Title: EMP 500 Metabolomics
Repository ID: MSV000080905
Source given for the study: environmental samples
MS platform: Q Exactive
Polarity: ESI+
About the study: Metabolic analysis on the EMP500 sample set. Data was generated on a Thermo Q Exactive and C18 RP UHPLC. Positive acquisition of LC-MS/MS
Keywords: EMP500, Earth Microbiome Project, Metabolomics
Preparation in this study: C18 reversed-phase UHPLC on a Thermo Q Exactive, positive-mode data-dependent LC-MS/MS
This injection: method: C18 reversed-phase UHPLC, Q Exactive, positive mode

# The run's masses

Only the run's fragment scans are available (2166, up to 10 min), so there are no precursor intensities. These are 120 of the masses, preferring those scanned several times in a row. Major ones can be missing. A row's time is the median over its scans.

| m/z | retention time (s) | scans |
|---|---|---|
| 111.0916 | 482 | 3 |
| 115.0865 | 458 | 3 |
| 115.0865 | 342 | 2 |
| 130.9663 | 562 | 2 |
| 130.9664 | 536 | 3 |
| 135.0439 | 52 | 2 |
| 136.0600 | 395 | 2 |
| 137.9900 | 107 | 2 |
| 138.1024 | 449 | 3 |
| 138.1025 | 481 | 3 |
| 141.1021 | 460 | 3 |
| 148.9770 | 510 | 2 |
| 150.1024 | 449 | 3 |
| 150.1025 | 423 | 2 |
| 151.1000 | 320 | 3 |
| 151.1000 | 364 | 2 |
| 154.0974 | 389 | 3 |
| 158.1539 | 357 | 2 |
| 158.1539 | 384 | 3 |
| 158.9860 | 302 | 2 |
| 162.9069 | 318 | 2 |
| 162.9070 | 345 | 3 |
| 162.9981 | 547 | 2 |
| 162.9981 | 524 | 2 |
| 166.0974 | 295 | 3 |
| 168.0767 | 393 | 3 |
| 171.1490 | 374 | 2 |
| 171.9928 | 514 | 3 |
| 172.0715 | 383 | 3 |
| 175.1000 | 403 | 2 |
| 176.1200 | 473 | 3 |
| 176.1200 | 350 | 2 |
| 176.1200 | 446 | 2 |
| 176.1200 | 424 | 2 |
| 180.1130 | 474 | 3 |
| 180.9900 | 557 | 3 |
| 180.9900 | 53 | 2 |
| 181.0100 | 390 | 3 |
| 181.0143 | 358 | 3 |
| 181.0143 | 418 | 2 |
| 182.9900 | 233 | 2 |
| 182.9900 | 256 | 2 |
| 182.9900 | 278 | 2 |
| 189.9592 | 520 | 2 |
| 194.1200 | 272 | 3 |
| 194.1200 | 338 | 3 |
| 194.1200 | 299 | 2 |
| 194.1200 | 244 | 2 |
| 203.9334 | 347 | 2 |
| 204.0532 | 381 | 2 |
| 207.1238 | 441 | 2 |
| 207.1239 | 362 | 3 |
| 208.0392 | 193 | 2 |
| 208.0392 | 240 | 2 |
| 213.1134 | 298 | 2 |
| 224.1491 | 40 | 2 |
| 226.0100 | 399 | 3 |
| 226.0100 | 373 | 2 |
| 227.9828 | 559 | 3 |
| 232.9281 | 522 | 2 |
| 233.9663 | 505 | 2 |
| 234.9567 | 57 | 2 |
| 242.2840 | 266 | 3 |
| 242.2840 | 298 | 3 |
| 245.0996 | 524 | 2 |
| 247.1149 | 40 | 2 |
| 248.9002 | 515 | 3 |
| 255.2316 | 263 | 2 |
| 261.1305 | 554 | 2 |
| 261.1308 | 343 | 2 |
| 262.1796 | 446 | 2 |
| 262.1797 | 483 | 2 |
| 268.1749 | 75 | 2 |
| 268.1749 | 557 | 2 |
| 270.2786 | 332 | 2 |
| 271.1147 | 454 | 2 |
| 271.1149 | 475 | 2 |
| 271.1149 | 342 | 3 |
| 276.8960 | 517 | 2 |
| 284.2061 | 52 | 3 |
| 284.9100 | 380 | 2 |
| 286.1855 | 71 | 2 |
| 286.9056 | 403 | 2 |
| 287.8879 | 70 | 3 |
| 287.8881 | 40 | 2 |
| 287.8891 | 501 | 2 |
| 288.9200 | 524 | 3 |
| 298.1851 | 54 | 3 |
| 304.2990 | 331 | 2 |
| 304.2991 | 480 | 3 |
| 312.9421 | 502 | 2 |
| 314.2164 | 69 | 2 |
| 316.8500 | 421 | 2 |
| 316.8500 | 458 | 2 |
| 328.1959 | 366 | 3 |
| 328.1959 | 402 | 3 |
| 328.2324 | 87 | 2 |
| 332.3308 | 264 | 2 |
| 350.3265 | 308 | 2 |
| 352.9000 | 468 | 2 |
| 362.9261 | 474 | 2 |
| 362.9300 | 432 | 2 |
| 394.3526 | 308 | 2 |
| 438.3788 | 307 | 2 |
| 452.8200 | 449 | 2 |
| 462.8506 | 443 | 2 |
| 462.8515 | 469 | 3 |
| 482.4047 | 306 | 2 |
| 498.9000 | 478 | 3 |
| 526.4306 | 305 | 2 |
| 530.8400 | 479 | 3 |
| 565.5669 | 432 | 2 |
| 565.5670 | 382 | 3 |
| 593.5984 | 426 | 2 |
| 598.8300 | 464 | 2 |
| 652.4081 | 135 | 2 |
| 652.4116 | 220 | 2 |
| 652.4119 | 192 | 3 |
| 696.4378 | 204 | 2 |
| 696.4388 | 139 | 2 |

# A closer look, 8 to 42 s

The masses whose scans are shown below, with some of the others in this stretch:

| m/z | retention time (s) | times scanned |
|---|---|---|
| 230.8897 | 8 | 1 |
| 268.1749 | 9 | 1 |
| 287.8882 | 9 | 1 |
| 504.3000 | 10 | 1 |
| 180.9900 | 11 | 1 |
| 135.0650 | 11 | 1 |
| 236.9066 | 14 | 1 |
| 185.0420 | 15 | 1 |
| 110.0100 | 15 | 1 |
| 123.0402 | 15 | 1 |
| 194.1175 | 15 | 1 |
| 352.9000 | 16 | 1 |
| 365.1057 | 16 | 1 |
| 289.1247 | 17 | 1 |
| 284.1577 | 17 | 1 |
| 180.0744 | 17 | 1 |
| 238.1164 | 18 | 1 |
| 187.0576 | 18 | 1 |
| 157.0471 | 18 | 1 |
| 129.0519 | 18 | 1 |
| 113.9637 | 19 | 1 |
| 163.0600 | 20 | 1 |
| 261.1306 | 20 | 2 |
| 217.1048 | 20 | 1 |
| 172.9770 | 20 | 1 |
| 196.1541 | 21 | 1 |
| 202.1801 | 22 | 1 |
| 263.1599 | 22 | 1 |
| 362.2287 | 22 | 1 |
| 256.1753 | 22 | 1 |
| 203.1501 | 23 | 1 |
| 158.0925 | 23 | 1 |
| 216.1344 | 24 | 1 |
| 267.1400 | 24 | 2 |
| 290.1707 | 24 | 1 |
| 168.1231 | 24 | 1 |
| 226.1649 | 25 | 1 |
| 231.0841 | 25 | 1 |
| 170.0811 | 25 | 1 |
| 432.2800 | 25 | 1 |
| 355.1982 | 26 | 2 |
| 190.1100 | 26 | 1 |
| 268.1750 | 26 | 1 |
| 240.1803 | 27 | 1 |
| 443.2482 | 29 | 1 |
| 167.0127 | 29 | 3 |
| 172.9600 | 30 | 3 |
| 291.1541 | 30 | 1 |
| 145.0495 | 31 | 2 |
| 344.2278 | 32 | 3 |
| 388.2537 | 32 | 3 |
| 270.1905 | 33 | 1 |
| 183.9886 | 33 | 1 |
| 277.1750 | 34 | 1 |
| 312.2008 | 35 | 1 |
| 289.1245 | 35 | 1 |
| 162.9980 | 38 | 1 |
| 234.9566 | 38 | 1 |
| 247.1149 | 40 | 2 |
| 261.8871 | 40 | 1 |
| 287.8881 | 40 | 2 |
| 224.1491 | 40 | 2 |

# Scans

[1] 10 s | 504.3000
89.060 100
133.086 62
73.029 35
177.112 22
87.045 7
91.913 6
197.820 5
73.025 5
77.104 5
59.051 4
Ion C21H46NO12+, likely [M+NH4]+ of C21H42O12; structure open. (p = 0.84).
Possible structures for C21H42O12 [M+NH4]+ (probability): 12% O=C(O)CCOCCOCCOCCOCCOCCOCCOCCOCCOCCO | 7% COC(=O)COCCOCCOCCOCCOCCOCCOCCOCCOCCO | 6% O=COCCOCCOCCOCCOCCOCCOCCOCCOCCOCCO (in silico) | 75% none of these
Peaks: 73.029: C3H5O2+ | 87.045: C4H7O2+ | 89.060: C4H9O2+ | 177.112: C8H17O4+

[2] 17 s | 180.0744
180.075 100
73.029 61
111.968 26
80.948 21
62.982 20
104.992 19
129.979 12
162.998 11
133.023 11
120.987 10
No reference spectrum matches. Formula: undetermined. By mass alone: 73.029 C3H5O2+.

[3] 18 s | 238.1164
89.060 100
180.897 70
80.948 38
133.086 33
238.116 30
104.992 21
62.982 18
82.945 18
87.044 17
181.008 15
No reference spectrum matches. Formula: undetermined. By mass alone: 89.060 C4H9O2+, 87.044 C4H7O2+. Possible markers: 89.060 (polyethylene glycol unit).

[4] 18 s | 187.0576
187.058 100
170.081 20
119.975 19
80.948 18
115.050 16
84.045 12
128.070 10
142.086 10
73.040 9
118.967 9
Best ion formula, uncertain: C6H12NaO5+. This ion alone may not settle the call.

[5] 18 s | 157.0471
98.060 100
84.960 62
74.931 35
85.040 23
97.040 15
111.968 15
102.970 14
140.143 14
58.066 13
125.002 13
Composition C5H10NaO4+; not identified further. This ion alone may not settle the call. Some main peaks are unassigned, so the spectrum may be mixed.

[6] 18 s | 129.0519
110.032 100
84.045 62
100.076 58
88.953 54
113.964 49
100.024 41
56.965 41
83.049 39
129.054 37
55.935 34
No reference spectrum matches. Formula: undetermined. By mass alone: 84.045 C4H6NO+. Possible markers: 84.045 (glutamate or glutamine fragment).

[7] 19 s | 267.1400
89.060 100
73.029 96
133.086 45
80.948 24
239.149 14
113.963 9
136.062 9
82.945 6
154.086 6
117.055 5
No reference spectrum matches. Formula: undetermined. By mass alone: 89.060 C4H9O2+, 73.029 C3H5O2+. Possible markers: 89.060 (polyethylene glycol unit).

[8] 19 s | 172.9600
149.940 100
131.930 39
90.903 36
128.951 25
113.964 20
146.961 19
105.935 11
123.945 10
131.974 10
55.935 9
Likely inorganic or metal-containing ion. (p = 0.80)

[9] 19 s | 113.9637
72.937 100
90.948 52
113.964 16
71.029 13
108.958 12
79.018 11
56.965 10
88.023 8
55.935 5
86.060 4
Reads as iron adduct ion (FeC2H4NO+). (p = 0.97)

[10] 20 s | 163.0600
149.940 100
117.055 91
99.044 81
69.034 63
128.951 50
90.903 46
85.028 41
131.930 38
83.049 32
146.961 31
Composition C6H11O5+; not identified further. (p = 1.00).
Peaks: 69.034: C4H5O+ (loss of C2H6O4) | 83.049: C5H7O+ (loss of CH4O4) | 85.028: C4H5O2+ (loss of C2H6O3) | 99.044: C5H7O2+ (loss of CH2O2 + H2O) | 117.055: C5H9O3+ (loss of CH2O2)

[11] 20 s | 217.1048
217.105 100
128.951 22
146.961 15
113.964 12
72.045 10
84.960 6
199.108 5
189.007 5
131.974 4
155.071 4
Best ion formula, uncertain: C9H14N4NaO+. This scan alone may not settle the call.

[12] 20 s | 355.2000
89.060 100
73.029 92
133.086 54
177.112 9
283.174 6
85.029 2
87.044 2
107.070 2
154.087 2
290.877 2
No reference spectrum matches. Formula: undetermined. By mass alone: 89.060 C4H9O2+, 73.029 C3H5O2+. Possible markers: 89.060 (polyethylene glycol unit).

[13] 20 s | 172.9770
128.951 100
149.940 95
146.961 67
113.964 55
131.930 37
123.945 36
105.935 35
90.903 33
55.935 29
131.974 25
Likely inorganic or metal-containing ion. (p = 0.80)

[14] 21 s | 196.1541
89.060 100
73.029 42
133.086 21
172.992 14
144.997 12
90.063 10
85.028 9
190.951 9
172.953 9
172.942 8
Tentatively 2-[2-(2-Ethoxyethoxy)ethoxy]ethanol, CCOCCOCCOCCO or a related isomer (C8H18O4, [M+NH4]+). (p = 0.64).
Possible structures for C8H18O4 [M+NH4]+ (probability): 40% 2-[2-(2-Ethoxyethoxy)ethoxy]ethanol, CCOCCOCCOCCO | 60% none of these
Peaks: 73.029: C3H5O2+ | 85.028: C4H5O2+ | 89.060: C4H9O2+

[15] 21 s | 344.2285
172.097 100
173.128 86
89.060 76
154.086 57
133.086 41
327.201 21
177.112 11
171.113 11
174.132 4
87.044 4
Best ion formula, uncertain: C14H34NO8+. This scan alone may not settle the call. (p = 0.85).
Peaks: 89.060: C4H9O2+ | 154.086: C8H12NO2+ | 172.097: C8H14NO3+ | 177.112: C8H17O4+ | 327.201: C14H31O8+ (loss of NH3)

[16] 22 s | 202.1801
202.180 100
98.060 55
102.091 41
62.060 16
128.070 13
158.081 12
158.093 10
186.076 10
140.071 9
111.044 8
Ion C11H24NO2+, likely [M+H]+ of C11H23NO2; structure open. (p = 0.83).
Possible structures for C11H23NO2 [M+H]+ (probability): 14% 4-Hydroxy-1-(2-hydroxyethyl)-2,2,6,6-tetramethylpiperidine, CC1(C)CC(O)CC(C)(C)N1CCO | 86% none of these
Peaks: 62.060: C2H8NO+ | 98.060: C5H8NO+ | 102.091: C5H12NO+ | 202.180: precursor

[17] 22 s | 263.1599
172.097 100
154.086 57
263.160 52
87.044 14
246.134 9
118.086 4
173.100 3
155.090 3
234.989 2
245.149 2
Ion C11H23N2O5+, likely [M+H]+ of C11H22N2O5; structure open. (p = 0.85).
Peaks: 87.044: C4H7O2+ | 154.086: C8H12NO2+ | 172.097: C8H14NO3+ (loss of C3H9NO2) | 246.134: C11H20NO5+ (loss of NH3) | 263.160: precursor

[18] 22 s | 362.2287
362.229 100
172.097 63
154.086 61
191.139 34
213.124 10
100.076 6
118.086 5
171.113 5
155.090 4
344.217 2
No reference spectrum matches. Ranked ion formulas (unconfirmed): C16H32N3O6+, score 0.88. The first would be C16H31N3O6 as [M+H]+. Under C16H32N3O6+: assigned ions: 213.124 C10H17N2O3+, 191.139 C8H19N2O3+, 172.097 C8H14NO3+, 171.113 C8H15N2O2+, 154.086 C8H12NO2+, 118.086 C5H12NO2+, 100.076 C5H10NO+.

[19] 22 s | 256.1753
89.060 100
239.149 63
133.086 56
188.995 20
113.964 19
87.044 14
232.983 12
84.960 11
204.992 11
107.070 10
Tentatively pentaethylene glycol, OCCOCCOCCOCCOCCO or a related isomer (C10H22O6, [M+NH4]+). This scan alone may not settle the call. (p = 0.68).
Possible structures for C10H22O6 [M+NH4]+ (probability): 34% pentaethylene glycol, OCCOCCOCCOCCOCCO | 66% none of these
Peaks: 87.044: C4H7O2+ | 89.060: C4H9O2+ | 107.070: C4H11O3+ | 239.149: C10H23O6+ (loss of NH3)

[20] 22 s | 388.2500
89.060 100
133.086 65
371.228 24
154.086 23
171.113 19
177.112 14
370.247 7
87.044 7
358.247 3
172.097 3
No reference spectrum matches. Formula: undetermined. By mass alone: 89.060 C4H9O2+, 87.044 C4H7O2+. Possible markers: 89.060 (polyethylene glycol unit).

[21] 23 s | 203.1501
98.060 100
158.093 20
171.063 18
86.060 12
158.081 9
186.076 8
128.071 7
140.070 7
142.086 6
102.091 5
Best ion formula, uncertain: C8H19N4O2+. (p = 0.60).
Peaks: 86.060: C4H8NO+ | 98.060: C5H8NO+ | 102.091: C5H12NO+ | 128.071: C6H10NO2+ (loss of C2H9N3) | 142.086: C7H12NO2+ (loss of CH7N3) | 158.093: C6H12N3O2+ (loss of C2H7N)

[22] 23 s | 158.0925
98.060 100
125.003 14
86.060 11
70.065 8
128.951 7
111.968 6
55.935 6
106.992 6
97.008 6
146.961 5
Ion C6H12N3O2+, likely [M+H]+ of C6H11N3O2; structure open. (p = 0.80).
Peaks: 70.065: C4H8N+ (loss of C2H4N2O2) | 86.060: C4H8NO+ (loss of C2H4N2O) | 98.060: C5H8NO+ (loss of CH4N2O)

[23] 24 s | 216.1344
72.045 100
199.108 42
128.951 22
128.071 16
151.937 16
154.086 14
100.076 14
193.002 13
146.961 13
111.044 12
Ion C9H18N3O3+, likely [M+H]+ of C9H17N3O3; structure open. (p = 0.83).
Peaks: 72.045: C3H6NO+ | 100.076: C5H10NO+ | 111.044: C6H7O2+ | 128.071: C6H10NO2+ (loss of C3H8N2O) | 154.086: C8H12NO2+ (loss of CH6N2O) | 199.108: C9H15N2O3+ (loss of NH3)

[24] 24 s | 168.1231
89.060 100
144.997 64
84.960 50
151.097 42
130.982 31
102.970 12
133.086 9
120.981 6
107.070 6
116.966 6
Tentatively Triethylene glycol, OCCOCCOCCO (C6H14O4, [M+NH4]+). Some main peaks are unassigned, so the spectrum may be mixed.

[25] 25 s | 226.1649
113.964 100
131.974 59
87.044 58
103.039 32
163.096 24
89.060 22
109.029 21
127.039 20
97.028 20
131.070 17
Composition C9H24NO5+; not identified further. This scan alone may not settle the call.

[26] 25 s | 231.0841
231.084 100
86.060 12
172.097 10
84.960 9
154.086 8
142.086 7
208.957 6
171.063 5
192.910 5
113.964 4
Best ion formula, uncertain: C8H16NaO6+. This scan alone may not settle the call.

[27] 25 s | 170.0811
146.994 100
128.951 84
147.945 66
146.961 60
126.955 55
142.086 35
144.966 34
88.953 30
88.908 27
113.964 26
Best ion formula, uncertain: C8H12NO3+. Some main peaks are unassigned, so the spectrum may be mixed.

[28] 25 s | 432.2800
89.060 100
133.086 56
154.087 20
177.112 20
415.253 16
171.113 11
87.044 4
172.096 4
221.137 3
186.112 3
Likely Nonaethylene glycol, OCCOCCOCCOCCOCCOCCOCCOCCOCCO (C18H38O10, [M+NH4]+). (p = 0.86). Class: Organooxygen compounds.
Possible structures for C18H38O10 [M+NH4]+ (probability): 86% Nonaethylene glycol, OCCOCCOCCOCCOCCOCCOCCOCCOCCO | 14% none of these
Peaks: 87.044: C4H7O2+ | 89.060: C4H9O2+ (piece *CCOCCO) | 154.087: C8H12NO2+ | 172.096: C8H14NO3+ | 177.112: C8H17O4+ (piece *CCOCCOCCOCCO) | 415.253: C18H39O10+ (loss of NH3)

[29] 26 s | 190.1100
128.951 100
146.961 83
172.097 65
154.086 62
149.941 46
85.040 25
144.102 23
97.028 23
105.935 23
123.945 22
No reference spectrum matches. Formula: undetermined.

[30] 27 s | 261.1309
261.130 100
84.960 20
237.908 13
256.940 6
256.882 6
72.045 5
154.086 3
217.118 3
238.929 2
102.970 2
Composition C10H22NaO6+; not identified further. This ion alone may not settle the call.

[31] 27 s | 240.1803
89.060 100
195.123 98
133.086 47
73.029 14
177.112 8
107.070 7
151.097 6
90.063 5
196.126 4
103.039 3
Tentatively 3,6,9,12-Tetraoxatetradecan-1-ol, CCOCCOCCOCCOCCO (C10H22O5, [M+NH4]+). (p = 0.54).
Possible structures for C10H22O5 [M+NH4]+ (probability): 54% 3,6,9,12-Tetraoxatetradecan-1-ol, CCOCCOCCOCCOCCO | 46% none of these
Peaks: 73.029: C3H5O2+ | 89.060: C4H9O2+ | 107.070: C4H11O3+ | 151.097: C6H15O4+ (loss of C4H11NO) | 177.112: C8H17O4+ | 195.123: C8H19O5+ (loss of C2H7N)

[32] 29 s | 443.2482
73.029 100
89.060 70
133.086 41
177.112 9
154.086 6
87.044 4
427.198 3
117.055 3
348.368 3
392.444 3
Ion C19H39O11+, likely [M+H]+ of C19H38O11; structure open. (p = 0.76).
Possible structures for C19H38O11 [M+H]+ (probability): 17% O=COCCOCCOCCOCCOCCOCCOCCOCCOCCO (in silico) | 5% O=C(O)CCOCCOCCOCCOCCOCCOCCOCCOCCO | 78% none of these
Peaks: 73.029: C3H5O2+ | 87.044: C4H7O2+ | 89.060: C4H9O2+ | 177.112: C8H17O4+

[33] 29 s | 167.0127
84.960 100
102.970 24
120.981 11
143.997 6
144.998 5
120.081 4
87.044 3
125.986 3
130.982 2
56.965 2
Likely inorganic or metal-containing ion. (p = 0.80)

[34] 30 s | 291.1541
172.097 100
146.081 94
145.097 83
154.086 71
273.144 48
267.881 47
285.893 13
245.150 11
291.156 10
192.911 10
Composition C12H23N2O6+; not identified further. (p = 0.99).
Peaks: 145.097: C6H13N2O2+ | 146.081: C6H12NO3+ | 154.086: C8H12NO2+ | 172.097: C8H14NO3+ | 245.150: C11H21N2O4+ (loss of CH2O2) | 273.144: C12H21N2O5+ (loss of H2O) | 291.156: precursor

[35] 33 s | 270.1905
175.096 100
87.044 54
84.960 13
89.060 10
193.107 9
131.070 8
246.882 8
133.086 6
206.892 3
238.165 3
Best ion formula, uncertain: C11H28NO6+. (p = 0.50).
Peaks: 87.044: C4H7O2+ | 89.060: C4H9O2+ | 131.070: C6H11O3+ | 175.096: C8H15O4+ | 193.107: C8H17O5+

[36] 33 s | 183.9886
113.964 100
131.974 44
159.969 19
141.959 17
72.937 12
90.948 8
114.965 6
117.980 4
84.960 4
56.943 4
Likely inorganic or metal-containing ion. (p = 0.80)

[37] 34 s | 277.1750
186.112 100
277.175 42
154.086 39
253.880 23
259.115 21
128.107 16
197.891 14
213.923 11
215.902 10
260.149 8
Ion C12H25N2O5+, likely [M+H]+ of C12H24N2O5; structure open. (p = 0.83). Class: Oxazinanes. This scan alone may not settle the call.
Possible structures for C12H24N2O5 [M+H]+ (probability): 12% [O-][N+]1(CCOCC[N+]2([O-])CCOCC2)CCOCC1 (in silico) | 3% 4-[2-(2-morpholin-4-yloxyethoxy)ethoxy]morpholine, C(CON1CCOCC1)OCCON1CCOCC1 | 85% none of these
Peaks: 128.107: C7H14NO+ | 186.112: C9H16NO3+ (loss of C3H9NO2) | 260.149: C12H22NO5+ (loss of NH3) | 277.175: precursor

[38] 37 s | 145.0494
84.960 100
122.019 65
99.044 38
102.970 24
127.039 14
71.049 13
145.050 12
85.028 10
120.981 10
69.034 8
Best ion formula, uncertain: C6H9O4+. Some main peaks are unassigned, so the spectrum may be mixed.

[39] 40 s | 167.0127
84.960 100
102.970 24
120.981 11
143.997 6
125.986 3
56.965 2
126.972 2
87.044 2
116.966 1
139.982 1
Likely inorganic or metal-containing ion. (p = 0.80)

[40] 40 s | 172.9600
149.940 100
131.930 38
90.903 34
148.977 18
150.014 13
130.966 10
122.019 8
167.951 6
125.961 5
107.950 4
Likely inorganic or metal-containing ion. (p = 0.80)

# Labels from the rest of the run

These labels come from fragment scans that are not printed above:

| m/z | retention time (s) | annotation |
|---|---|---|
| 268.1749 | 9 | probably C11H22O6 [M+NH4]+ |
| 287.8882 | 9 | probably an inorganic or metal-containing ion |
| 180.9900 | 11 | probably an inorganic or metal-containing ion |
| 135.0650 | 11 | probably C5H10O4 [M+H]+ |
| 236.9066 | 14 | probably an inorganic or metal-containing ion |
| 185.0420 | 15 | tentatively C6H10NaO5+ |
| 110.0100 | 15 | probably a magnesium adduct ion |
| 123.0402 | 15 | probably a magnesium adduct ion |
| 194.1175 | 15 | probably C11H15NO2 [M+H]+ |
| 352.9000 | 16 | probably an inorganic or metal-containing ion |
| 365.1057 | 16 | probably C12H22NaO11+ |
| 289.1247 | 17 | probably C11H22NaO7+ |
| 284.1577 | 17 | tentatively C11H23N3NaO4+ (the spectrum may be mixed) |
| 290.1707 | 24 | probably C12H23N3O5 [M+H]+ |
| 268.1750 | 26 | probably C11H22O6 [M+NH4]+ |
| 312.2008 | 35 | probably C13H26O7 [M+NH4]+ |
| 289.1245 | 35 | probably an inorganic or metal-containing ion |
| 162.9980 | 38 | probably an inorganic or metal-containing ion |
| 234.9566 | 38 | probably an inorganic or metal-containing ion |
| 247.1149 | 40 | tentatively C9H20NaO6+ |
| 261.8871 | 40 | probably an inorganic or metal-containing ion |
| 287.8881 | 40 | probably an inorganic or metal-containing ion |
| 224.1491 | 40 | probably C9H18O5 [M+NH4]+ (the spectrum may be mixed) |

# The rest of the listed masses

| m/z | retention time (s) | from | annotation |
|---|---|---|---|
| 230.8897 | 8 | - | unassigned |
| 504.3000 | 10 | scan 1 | probably C21H42O12 [M+NH4]+ |
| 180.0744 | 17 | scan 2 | unassigned |
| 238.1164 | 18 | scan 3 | unassigned |
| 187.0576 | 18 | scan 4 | tentatively C6H12NaO5+ |
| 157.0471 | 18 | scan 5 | probably C5H10NaO4+ (the spectrum may be mixed) |
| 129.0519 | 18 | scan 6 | unassigned |
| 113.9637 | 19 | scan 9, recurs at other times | probably an iron adduct ion (perhaps background, or a peak's tail) |
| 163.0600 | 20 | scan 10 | C6H11O5+ |
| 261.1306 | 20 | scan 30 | probably C10H22NaO6+ |
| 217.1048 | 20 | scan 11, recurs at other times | tentatively C9H14N4NaO+ (perhaps background, or a peak's tail) |
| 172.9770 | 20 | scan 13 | probably an inorganic or metal-containing ion |
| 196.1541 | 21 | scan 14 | tentatively 2-[2-(2-Ethoxyethoxy)ethoxy]ethanol or an isomer, C8H18O4 [M+NH4]+, usually a lab contaminant |
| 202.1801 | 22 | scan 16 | probably C11H23NO2 [M+H]+ |
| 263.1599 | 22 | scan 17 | probably C11H22N2O5 [M+H]+ |
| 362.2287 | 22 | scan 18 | unassigned |
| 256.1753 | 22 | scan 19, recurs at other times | tentatively pentaethylene glycol or an isomer, C10H22O6 [M+NH4]+, usually a lab contaminant (perhaps background, or a peak's tail) |
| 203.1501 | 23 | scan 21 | tentatively C8H19N4O2+ |
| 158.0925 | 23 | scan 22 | probably C6H11N3O2 [M+H]+ |
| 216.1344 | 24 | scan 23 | probably C9H17N3O3 [M+H]+ |
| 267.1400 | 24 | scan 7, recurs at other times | unassigned (perhaps background, or a peak's tail) |
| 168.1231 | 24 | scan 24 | tentatively Triethylene glycol, C6H14O4 [M+NH4]+ (the spectrum may be mixed), usually a lab contaminant |
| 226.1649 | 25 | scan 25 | probably C9H24NO5+ |
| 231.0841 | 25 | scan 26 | tentatively C8H16NaO6+ |
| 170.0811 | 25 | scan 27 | tentatively C8H12NO3+ (the spectrum may be mixed) |
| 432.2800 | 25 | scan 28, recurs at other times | likely Nonaethylene glycol, C18H38O10 [M+NH4]+, usually a lab contaminant (perhaps background, or a peak's tail) |
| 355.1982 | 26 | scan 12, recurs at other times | unassigned (perhaps background, or a peak's tail) |
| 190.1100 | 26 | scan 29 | unassigned |
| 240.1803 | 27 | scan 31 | tentatively 3,6,9,12-Tetraoxatetradecan-1-ol, C10H22O5 [M+NH4]+, usually a lab contaminant |
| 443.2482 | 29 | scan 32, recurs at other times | probably C19H38O11 [M+H]+ (perhaps background, or a peak's tail) |
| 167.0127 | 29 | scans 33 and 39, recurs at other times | probably an inorganic or metal-containing ion (perhaps background, or a peak's tail) |
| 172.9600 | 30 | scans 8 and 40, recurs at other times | probably an inorganic or metal-containing ion (perhaps background, or a peak's tail) |
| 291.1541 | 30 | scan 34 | C12H23N2O6+ |
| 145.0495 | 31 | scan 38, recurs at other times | tentatively C6H9O4+ (the spectrum may be mixed) (perhaps background, or a peak's tail) |
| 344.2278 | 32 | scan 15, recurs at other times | tentatively C14H34NO8+ (perhaps background, or a peak's tail) |
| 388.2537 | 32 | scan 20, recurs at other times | unassigned (perhaps background, or a peak's tail) |
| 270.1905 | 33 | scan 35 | tentatively C11H28NO6+ |
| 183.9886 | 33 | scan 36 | probably an inorganic or metal-containing ion |
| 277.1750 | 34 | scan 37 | probably C12H24N2O5 [M+H]+ |